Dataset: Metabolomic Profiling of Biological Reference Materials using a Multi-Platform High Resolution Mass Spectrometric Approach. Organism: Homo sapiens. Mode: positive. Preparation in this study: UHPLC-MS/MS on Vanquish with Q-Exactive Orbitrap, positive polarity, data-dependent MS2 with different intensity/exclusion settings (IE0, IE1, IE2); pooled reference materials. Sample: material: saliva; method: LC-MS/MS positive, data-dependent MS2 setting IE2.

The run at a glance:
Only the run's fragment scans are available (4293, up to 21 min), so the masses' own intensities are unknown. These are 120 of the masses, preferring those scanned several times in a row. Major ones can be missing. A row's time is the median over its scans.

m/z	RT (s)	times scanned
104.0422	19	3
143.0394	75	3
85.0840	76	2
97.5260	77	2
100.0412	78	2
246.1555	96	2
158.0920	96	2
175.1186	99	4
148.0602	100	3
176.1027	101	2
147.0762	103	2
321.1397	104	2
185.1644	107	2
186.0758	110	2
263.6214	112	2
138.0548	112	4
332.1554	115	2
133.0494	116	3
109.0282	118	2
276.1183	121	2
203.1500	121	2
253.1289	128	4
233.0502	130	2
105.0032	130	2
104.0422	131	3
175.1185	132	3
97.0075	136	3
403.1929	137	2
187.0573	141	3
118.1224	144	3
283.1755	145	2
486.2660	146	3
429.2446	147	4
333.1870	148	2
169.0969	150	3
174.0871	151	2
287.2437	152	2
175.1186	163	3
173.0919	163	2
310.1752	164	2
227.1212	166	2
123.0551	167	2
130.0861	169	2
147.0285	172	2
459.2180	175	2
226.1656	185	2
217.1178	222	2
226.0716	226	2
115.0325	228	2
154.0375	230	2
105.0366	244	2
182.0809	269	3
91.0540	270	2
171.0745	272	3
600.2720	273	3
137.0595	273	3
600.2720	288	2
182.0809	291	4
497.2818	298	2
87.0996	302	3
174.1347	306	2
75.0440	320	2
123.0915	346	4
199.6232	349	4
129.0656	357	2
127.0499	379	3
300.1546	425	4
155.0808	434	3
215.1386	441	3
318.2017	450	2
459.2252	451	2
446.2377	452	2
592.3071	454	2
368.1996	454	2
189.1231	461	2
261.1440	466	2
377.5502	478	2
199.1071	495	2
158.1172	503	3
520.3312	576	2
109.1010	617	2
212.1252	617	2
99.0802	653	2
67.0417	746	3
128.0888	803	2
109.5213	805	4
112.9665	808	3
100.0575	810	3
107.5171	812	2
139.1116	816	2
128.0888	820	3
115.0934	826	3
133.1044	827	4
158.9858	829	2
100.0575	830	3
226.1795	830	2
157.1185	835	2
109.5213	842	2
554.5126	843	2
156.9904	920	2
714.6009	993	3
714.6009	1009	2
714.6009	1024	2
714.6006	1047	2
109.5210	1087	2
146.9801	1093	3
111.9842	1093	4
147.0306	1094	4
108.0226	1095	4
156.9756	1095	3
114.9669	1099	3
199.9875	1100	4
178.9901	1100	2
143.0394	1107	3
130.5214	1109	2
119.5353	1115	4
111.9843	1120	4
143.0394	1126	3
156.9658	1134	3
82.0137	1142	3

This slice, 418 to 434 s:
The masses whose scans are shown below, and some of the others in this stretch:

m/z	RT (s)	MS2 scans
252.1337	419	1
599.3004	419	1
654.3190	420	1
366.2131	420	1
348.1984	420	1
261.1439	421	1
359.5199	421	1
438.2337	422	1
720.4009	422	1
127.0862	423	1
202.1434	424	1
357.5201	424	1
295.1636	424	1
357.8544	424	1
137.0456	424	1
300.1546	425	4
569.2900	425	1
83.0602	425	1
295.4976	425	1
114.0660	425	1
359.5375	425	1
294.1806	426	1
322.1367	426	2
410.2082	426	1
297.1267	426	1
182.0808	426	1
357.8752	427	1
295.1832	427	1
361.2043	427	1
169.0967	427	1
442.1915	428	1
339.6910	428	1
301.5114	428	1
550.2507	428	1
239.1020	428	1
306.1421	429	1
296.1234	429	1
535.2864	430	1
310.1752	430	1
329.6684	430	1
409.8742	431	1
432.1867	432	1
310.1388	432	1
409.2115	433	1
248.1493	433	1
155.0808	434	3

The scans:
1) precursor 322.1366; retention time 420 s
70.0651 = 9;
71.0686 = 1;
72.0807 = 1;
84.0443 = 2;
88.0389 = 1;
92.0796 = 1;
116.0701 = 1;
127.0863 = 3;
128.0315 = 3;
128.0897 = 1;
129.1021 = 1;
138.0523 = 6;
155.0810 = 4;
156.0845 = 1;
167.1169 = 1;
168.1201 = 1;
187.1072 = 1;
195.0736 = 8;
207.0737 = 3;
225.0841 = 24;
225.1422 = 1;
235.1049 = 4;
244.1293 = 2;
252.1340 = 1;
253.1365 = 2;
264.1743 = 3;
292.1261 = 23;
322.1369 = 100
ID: [M+Na]+ of C13H21N3O5; probably Ser-Pro-Pro, NC(CO)C(=O)N1CCCC1C(=O)N1CCCC1C(=O)O or a near isomer.
Peak formulas, by exact mass:
70.0651 C4H8N+
84.0443 C4H6NO+
127.0863 C6H11N2O+ (C7H10NNaO4 lost)
128.0315 C3H7NNaO3+ (C10H14N2O2 lost)
129.1021 C6H13N2O+ (C7H8NNaO4 lost)
138.0523 C5H9NNaO2+ (C8H12N2O3 lost)
155.0810 C7H11N2O2+ (C6H10NNaO3 lost)
187.1072 C8H15N2O3+ (C5H6NNaO2 lost)
195.0736 C7H12N2NaO3+ (C6H9NO2 lost)
207.0737 C8H12N2NaO3+ (C5H9NO2 lost)
225.0841 C8H14N2NaO4+ (C5H7NO lost)
235.1049 C10H16N2NaO3+ (C3H5NO2 lost)
244.1293 C10H18N3O4+ (C3H3NaO lost)
252.1340 C12H18N3O3+ (CH3NaO2 lost)
292.1261 C12H19N3NaO4+ (CH2O lost)
322.1369 C13H21N3NaO5+ precursor

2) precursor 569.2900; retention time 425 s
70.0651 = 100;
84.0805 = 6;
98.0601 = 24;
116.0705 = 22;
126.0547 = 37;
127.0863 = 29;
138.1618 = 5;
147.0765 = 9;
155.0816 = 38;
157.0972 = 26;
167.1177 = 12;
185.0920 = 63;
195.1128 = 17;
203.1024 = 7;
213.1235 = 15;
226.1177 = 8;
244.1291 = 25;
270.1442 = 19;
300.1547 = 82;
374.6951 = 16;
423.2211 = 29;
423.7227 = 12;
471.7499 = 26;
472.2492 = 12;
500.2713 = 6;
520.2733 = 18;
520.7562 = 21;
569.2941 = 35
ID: Small ions: 167.1177 C9H15N2O+, 157.0972 C7H13N2O2+, 155.0816 C7H11N2O2+, 147.0765 C5H11N2O3+, 127.0863 C6H11N2O+, 126.0547 C6H8NO2+, 116.0705 C5H10NO2+, 98.0601 C5H8NO+, 84.0805 C5H10N+, 70.0651 C4H8N+. Possible markers: 70.0651 (proline immonium). Ranked ion formulas (unconfirmed): C23H42N6NaO9+ 0.15. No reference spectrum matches.

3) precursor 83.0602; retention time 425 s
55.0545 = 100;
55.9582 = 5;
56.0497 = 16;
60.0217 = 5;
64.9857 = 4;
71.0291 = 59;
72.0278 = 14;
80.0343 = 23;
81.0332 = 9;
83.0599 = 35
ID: Ion C4H7N2+, likely [M+H]+ of C4H6N2; structure open.

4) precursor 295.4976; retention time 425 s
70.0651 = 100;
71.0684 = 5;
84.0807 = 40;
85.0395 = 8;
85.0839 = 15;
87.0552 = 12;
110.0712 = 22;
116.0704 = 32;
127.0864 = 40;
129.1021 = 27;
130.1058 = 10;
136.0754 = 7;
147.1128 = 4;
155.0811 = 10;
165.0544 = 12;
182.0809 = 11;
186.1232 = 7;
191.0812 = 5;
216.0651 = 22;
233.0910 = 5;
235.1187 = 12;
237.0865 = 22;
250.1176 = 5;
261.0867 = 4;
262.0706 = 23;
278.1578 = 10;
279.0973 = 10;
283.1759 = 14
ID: Small ions: 87.0552 C3H7N2O+, 85.0395 C3H5N2O+, 84.0807 C5H10N+, 70.0651 C4H8N+. Possible markers: 84.0807 (lysine or pipecolate immonium), 70.0651 (proline immonium). No formula scored well. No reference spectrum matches.

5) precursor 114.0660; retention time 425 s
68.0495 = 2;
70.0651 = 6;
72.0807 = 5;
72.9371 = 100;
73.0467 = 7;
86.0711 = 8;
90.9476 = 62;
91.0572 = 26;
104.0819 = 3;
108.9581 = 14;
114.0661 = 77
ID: Ion formula probably C4H8N3O+. Possibly formed in the source. Some main peaks are unassigned, so the spectrum may be mixed.

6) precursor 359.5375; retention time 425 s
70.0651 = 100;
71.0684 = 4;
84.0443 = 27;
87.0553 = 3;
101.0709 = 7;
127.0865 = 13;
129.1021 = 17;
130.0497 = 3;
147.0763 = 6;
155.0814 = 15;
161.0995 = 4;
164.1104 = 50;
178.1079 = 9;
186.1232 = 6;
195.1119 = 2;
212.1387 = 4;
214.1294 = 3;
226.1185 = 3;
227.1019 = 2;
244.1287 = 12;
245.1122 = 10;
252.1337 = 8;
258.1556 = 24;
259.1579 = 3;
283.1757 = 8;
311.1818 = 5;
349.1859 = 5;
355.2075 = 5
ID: Small ions: 155.0814 C7H11N2O2+, 147.0763 C5H11N2O3+, 129.1021 C6H13N2O+, 127.0865 C6H11N2O+, 101.0709 C4H9N2O+, 84.0443 C4H6NO+, 70.0651 C4H8N+. Possible markers: 84.0443 (glutamate or glutamine fragment), 70.0651 (proline immonium). No formula scored well. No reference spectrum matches.

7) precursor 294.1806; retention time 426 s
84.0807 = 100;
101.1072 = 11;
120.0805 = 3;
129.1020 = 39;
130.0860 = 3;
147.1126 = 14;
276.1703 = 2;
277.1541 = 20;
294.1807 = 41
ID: Tentatively Lysylphenylalanine, NCCCCC(N)C(=O)NC(Cc1ccccc1)C(=O)O or a related isomer (C15H23N3O3, [M+H]+). Likely class: Carboxylic acids and derivatives.
Peak formulas, by exact mass:
84.0807 C5H10N+
101.1072 C5H13N2+ (C10H11NO3 lost)
129.1020 C6H13N2O+ (C9H11NO2 lost)
147.1126 C6H15N2O2+ (C9H9NO lost)
277.1541 C15H21N2O3+ (NH3 lost)
294.1807 C15H24N3O3+ precursor

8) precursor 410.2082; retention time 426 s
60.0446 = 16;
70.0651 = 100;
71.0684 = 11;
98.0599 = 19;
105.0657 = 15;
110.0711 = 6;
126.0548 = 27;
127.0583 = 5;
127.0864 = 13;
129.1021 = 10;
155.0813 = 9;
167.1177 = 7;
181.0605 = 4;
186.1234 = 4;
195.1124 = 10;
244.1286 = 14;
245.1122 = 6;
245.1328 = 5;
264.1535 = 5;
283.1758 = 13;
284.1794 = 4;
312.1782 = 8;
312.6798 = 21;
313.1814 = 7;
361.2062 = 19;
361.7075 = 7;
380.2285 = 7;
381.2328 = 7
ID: Small ions: 167.1177 C9H15N2O+, 155.0813 C7H11N2O2+, 129.1021 C6H13N2O+, 127.0864 C6H11N2O+, 126.0548 C6H8NO2+, 110.0711 C5H8N3+, 105.0657 C3H9N2O2+, 98.0599 C5H8NO+, 70.0651 C4H8N+, 60.0446 C2H6NO+. Possible markers: 70.0651 (proline immonium). No formula scored well. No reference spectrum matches.

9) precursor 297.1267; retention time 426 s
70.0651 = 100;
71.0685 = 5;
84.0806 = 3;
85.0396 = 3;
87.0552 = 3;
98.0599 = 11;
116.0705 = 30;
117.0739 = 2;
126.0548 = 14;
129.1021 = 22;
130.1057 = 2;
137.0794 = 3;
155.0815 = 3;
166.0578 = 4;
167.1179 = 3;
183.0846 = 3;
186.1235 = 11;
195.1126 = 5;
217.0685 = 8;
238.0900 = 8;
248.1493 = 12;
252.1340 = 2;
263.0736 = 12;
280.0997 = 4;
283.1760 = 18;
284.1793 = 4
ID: Tentatively Asparaginyl-Tyrosine, NC(=O)CC(N)C(=O)NC(Cc1ccc(O)cc1)C(=O)O or a related isomer (C13H17N3O5, [M+H]+). Likely class: Carboxylic acids and derivatives. The selected precursor is its M+1 isotope peak.

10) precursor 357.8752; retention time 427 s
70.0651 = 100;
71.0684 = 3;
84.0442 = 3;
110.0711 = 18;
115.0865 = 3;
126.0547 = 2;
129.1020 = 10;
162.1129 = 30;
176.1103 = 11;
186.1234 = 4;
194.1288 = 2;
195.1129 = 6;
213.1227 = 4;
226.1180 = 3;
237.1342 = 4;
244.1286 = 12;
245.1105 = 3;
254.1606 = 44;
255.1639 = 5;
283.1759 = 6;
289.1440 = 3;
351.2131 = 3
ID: Small ions: 129.1020 C6H13N2O+, 110.0711 C5H8N3+, 70.0651 C4H8N+. Possible markers: 110.0711 (histidine immonium), 70.0651 (proline immonium). No formula scored well. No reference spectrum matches.

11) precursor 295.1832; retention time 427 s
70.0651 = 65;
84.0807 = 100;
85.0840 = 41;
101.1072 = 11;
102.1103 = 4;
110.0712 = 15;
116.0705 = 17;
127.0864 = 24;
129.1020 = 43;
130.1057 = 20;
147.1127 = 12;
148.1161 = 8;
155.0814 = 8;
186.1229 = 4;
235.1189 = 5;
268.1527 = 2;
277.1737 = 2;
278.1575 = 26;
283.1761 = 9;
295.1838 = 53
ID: Precursor loses NH3 to 278.1575. Ranked ion formulas (unconfirmed): C16H27N2OS+ 0.92. Top candidate: [M+H]+ of C16H26N2OS. Under C16H27N2OS+: assigned ions: 278.1575 C16H24NOS+, 148.1161 C7H18NS+, 129.1020 C6H13N2O+, 127.0864 C6H11N2O+, 101.1072 C5H13N2+, 84.0807 C5H10N+, 70.0651 C4H8N+. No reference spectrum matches.

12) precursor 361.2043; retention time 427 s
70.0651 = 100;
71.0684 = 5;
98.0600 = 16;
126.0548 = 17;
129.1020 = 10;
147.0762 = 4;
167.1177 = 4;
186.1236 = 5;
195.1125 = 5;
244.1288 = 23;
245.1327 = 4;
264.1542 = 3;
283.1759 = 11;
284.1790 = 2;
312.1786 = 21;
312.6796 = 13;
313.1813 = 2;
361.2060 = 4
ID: Small ions: 129.1020 C6H13N2O+, 126.0548 C6H8NO2+, 98.0600 C5H8NO+, 70.0651 C4H8N+. Possible markers: 70.0651 (proline immonium). No formula scored well. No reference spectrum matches.

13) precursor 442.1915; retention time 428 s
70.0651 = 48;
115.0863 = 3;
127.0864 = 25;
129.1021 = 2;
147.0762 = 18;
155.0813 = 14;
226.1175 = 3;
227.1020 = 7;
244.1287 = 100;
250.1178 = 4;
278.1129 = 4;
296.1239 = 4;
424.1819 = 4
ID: Ion C18H28N5O8+, likely [M+H]+ of C18H27N5O8; structure open.
Peak formulas, by exact mass:
70.0651 C4H8N+
127.0864 C6H11N2O+
147.0762 C5H11N2O3+
155.0813 C7H11N2O2+
227.1020 C10H15N2O4+
244.1287 C10H18N3O4+ (C8H10N2O4 lost)
278.1129 C13H16N3O4+ (C5H12N2O4 lost)

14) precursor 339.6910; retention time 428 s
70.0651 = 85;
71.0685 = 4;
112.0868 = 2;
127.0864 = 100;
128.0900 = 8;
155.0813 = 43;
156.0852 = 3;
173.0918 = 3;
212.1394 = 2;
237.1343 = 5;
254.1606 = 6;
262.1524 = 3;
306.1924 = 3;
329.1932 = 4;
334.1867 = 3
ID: Small ions: 127.0864 C6H11N2O+, 70.0651 C4H8N+. Possible markers: 70.0651 (proline immonium). No formula scored well. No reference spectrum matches.

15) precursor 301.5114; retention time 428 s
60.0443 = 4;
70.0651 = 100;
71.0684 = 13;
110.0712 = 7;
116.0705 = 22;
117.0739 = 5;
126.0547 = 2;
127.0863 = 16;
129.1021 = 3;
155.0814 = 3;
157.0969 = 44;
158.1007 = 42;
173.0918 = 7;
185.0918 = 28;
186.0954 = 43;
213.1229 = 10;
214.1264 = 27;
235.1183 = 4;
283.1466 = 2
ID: Small ions: 70.0651 C4H8N+. Possible markers: 70.0651 (proline immonium). No formula scored well. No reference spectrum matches.

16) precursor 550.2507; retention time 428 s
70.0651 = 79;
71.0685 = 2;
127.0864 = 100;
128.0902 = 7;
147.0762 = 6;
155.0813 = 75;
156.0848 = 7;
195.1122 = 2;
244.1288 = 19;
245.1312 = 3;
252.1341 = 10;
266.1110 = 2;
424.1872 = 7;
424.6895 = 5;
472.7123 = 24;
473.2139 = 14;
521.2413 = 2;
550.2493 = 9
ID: Small ions: 155.0813 C7H11N2O2+, 147.0762 C5H11N2O3+, 127.0864 C6H11N2O+, 70.0651 C4H8N+. Possible markers: 70.0651 (proline immonium). No formula scored well. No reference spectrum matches.

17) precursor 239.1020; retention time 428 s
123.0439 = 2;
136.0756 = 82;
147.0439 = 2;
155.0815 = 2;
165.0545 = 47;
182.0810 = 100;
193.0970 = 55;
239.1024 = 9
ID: [M+H]+, C11H14N2O4, NCC(O)=NC(Cc1ccc(O)cc1)C(=O)O, Gly-Tyr [level 2]. Class: Organic acids and derivatives > Carboxylic acids and derivatives.
Peak formulas, by exact mass:
123.0439 C7H7O2+ (C4H8N2O2 lost)
136.0756 C8H10NO+ tyrosine immonium
147.0439 C9H7O2+ (C2H8N2O2 lost)
165.0545 C9H9O3+ (C2H6N2O lost)
182.0810 C9H12NO3+ (C2H3NO lost)
193.0970 C10H13N2O2+ (CH2O2 lost)
239.1024 C11H15N2O4+ precursor

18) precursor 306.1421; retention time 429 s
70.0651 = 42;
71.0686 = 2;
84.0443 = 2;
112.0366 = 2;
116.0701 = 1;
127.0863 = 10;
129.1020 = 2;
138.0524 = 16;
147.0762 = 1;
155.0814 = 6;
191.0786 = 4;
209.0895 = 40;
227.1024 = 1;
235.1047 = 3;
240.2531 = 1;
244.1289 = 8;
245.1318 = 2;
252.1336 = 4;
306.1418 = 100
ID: Tentatively Ala-Pro-Pro, CC(N)C(=O)N1CCCC1C(=O)N1CCCC1C(=O)O or a related isomer (C13H21N3O4, [M+Na]+).
Peak formulas, by exact mass:
70.0651 C4H8N+
84.0443 C4H6NO+
112.0366 C3H7NNaO2+ (C10H14N2O2 lost)
127.0863 C6H11N2O+ (C7H10NNaO3 lost)
138.0524 C5H9NNaO2+ (C8H12N2O2 lost)
155.0814 C7H11N2O2+ (C6H10NNaO2 lost)
191.0786 C8H12N2NaO2+ (C5H9NO2 lost)
209.0895 C8H14N2NaO3+ (C5H7NO lost)
235.1047 C10H16N2NaO3+ (C3H5NO lost)
244.1289 C10H18N3O4+ (C3H3Na lost)
252.1336 C12H18N3O3+ (CH3NaO lost)
306.1418 C13H21N3NaO4+ precursor

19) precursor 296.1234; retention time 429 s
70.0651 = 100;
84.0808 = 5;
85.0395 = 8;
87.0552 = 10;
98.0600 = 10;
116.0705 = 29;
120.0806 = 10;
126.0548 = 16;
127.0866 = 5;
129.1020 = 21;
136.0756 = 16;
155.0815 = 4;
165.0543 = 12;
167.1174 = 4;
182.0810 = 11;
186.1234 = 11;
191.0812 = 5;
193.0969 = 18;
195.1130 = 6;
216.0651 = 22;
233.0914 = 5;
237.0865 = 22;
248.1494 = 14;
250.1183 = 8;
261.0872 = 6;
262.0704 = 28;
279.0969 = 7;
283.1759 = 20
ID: Tentatively Asparaginyl-Tyrosine, NC(=O)CC(N)C(=O)NC(Cc1ccc(O)cc1)C(=O)O or a related isomer (C13H17N3O5, [M+H]+). Likely class: Carboxylic acids and derivatives.
Peak formulas, by exact mass:
70.0651 C4H8N+
84.0808 C5H10N+
85.0395 C3H5N2O+
87.0552 C3H7N2O+
98.0600 C5H8NO+ (C8H10N2O4 lost)
116.0705 C5H10NO2+ (C8H8N2O3 lost)
120.0806 C8H10N+ (C5H8N2O5 lost)
126.0548 C6H8NO2+ (C7H10N2O3 lost)
127.0866 C6H11N2O+ (C7H7NO4 lost)
129.1020 C6H13N2O+ (C7H5NO4 lost)
136.0756 C8H10NO+ (C5H8N2O4 lost)
165.0543 C9H9O3+ (C4H9N3O2 lost)
182.0810 C9H12NO3+ (C4H6N2O2 lost)
191.0812 C10H11N2O2+ (C3H7NO3 lost)
193.0969 C10H13N2O2+ (C3H5NO3 lost)
195.1130 C10H15N2O2+ (C3H3NO3 lost)
216.0651 C12H10NO3+
233.0914 C12H13N2O3+ (CH5NO2 lost)
237.0865 C11H13N2O4+ (C2H5NO lost)
250.1183 C12H16N3O3+ (CH2O2 lost)
261.0872 C13H13N2O4+ (H2O + NH3 lost)
279.0969 C13H15N2O5+ (NH3 lost)

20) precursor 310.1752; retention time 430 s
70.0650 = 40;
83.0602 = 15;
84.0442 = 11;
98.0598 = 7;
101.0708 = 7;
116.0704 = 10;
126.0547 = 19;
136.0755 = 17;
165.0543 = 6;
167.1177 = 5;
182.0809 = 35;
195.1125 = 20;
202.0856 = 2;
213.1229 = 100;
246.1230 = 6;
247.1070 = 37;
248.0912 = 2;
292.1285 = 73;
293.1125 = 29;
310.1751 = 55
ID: Tentatively Pro-Pro-Pro, O=C(O)C1CCCN1C(=O)C1CCCN1C(=O)C1CCCN1 or a related isomer (C15H23N3O4, [M+H]+). Likely class: Polypeptides.
Peak formulas, by exact mass:
70.0650 C4H8N+
83.0602 C4H7N2+
84.0442 C4H6NO+
98.0598 C5H8NO+
101.0708 C4H9N2O+
116.0704 C5H10NO2+ (C10H14N2O2 lost)
126.0547 C6H8NO2+ (C9H16N2O2 lost)
136.0755 C8H10NO+ (C7H14N2O3 lost)
165.0543 C9H9O3+ (C6H15N3O lost)
167.1177 C9H15N2O+ (C6H9NO3 lost)
182.0809 C9H12NO3+ (C6H12N2O lost)
195.1125 C10H15N2O2+ (C5H9NO2 lost)
213.1229 C10H17N2O3+ (C5H7NO lost)
246.1230 C13H16N3O2+
247.1070 C13H15N2O3+
310.1751 C15H24N3O4+ precursor

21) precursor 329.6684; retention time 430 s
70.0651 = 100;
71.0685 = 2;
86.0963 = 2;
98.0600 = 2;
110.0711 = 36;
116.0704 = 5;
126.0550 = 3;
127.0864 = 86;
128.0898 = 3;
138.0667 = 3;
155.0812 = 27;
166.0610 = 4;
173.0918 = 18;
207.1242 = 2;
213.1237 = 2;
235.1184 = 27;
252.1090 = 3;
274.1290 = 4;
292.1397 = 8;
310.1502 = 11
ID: Small ions: 127.0864 C6H11N2O+, 116.0704 C5H10NO2+, 110.0711 C5H8N3+, 70.0651 C4H8N+. Possible markers: 110.0711 (histidine immonium), 70.0651 (proline immonium). No formula scored well. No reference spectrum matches.

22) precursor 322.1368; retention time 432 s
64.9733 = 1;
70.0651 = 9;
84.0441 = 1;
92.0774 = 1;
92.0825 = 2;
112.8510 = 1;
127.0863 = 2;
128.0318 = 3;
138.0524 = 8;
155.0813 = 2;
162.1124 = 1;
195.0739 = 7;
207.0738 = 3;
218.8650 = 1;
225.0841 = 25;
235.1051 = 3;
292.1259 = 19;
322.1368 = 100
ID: [M+Na]+ of C13H21N3O5; probably Ser-Pro-Pro, NC(CO)C(=O)N1CCCC1C(=O)N1CCCC1C(=O)O or a near isomer.
Peak formulas, by exact mass:
70.0651 C4H8N+
84.0441 C4H6NO+
127.0863 C6H11N2O+ (C7H10NNaO4 lost)
128.0318 C3H7NNaO3+ (C10H14N2O2 lost)
138.0524 C5H9NNaO2+ (C8H12N2O3 lost)
155.0813 C7H11N2O2+ (C6H10NNaO3 lost)
162.1124 C7H16NO3+ (C6H5N2NaO2 lost)
195.0739 C7H12N2NaO3+ (C6H9NO2 lost)
207.0738 C8H12N2NaO3+ (C5H9NO2 lost)
225.0841 C8H14N2NaO4+ (C5H7NO lost)
235.1051 C10H16N2NaO3+ (C3H5NO2 lost)
292.1259 C12H19N3NaO4+ (CH2O lost)
322.1368 C13H21N3NaO5+ precursor

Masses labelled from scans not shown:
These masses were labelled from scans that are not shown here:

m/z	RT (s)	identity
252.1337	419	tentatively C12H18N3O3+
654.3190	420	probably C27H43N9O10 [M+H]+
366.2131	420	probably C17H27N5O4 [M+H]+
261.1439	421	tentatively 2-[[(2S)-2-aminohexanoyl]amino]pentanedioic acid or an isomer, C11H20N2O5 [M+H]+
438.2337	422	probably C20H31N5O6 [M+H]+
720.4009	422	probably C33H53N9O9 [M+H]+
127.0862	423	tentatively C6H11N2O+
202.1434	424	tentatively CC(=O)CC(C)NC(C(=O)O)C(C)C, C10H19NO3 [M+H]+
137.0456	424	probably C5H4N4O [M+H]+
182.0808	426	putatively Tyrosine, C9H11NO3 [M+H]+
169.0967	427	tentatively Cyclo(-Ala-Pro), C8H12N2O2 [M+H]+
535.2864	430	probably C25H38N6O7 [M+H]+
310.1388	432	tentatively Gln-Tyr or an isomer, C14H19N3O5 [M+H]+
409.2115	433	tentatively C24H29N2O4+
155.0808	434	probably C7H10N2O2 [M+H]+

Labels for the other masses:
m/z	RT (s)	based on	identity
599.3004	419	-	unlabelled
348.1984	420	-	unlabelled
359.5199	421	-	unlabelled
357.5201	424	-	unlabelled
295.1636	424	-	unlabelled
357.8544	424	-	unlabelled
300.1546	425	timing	probably [M+H]+ of the molecule that gives 322.1367 (likely Ser-Pro-Pro or an isomer)
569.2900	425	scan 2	unlabelled
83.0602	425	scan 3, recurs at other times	probably C4H6N2 [M+H]+ (perhaps background, or a peak's tail)
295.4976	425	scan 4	unlabelled
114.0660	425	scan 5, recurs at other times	tentatively C4H8N3O+ (the spectrum may be mixed) (perhaps background, or a peak's tail)
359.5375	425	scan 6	unlabelled
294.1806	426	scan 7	tentatively Lysylphenylalanine or an isomer, C15H23N3O3 [M+H]+
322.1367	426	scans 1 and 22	likely Ser-Pro-Pro or an isomer, C13H21N3O5 [M+Na]+
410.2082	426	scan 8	unlabelled
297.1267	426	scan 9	perhaps an isotope peak of C13H18N3O5+
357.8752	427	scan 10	unlabelled
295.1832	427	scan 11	unlabelled
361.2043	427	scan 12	unlabelled
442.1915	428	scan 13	probably C18H27N5O8 [M+H]+
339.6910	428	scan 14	unlabelled
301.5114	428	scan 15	unlabelled
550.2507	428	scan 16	unlabelled
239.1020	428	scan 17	putatively Gly-Tyr, C11H14N2O4 [M+H]+
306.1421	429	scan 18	tentatively Ala-Pro-Pro or an isomer, C13H21N3O4 [M+Na]+
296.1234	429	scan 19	tentatively Asparaginyl-Tyrosine or an isomer, C13H17N3O5 [M+H]+
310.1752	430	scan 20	tentatively Pro-Pro-Pro or an isomer, C15H23N3O4 [M+H]+
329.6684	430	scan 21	unlabelled
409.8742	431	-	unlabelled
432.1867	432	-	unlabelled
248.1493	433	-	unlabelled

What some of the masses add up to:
- At 426 s, 2 masses probably come from one molecule, likely Ser-Pro-Pro or an isomer (C13H21N3O5): 322.1367 [M+Na]+ and 300.1546 [M+H]+.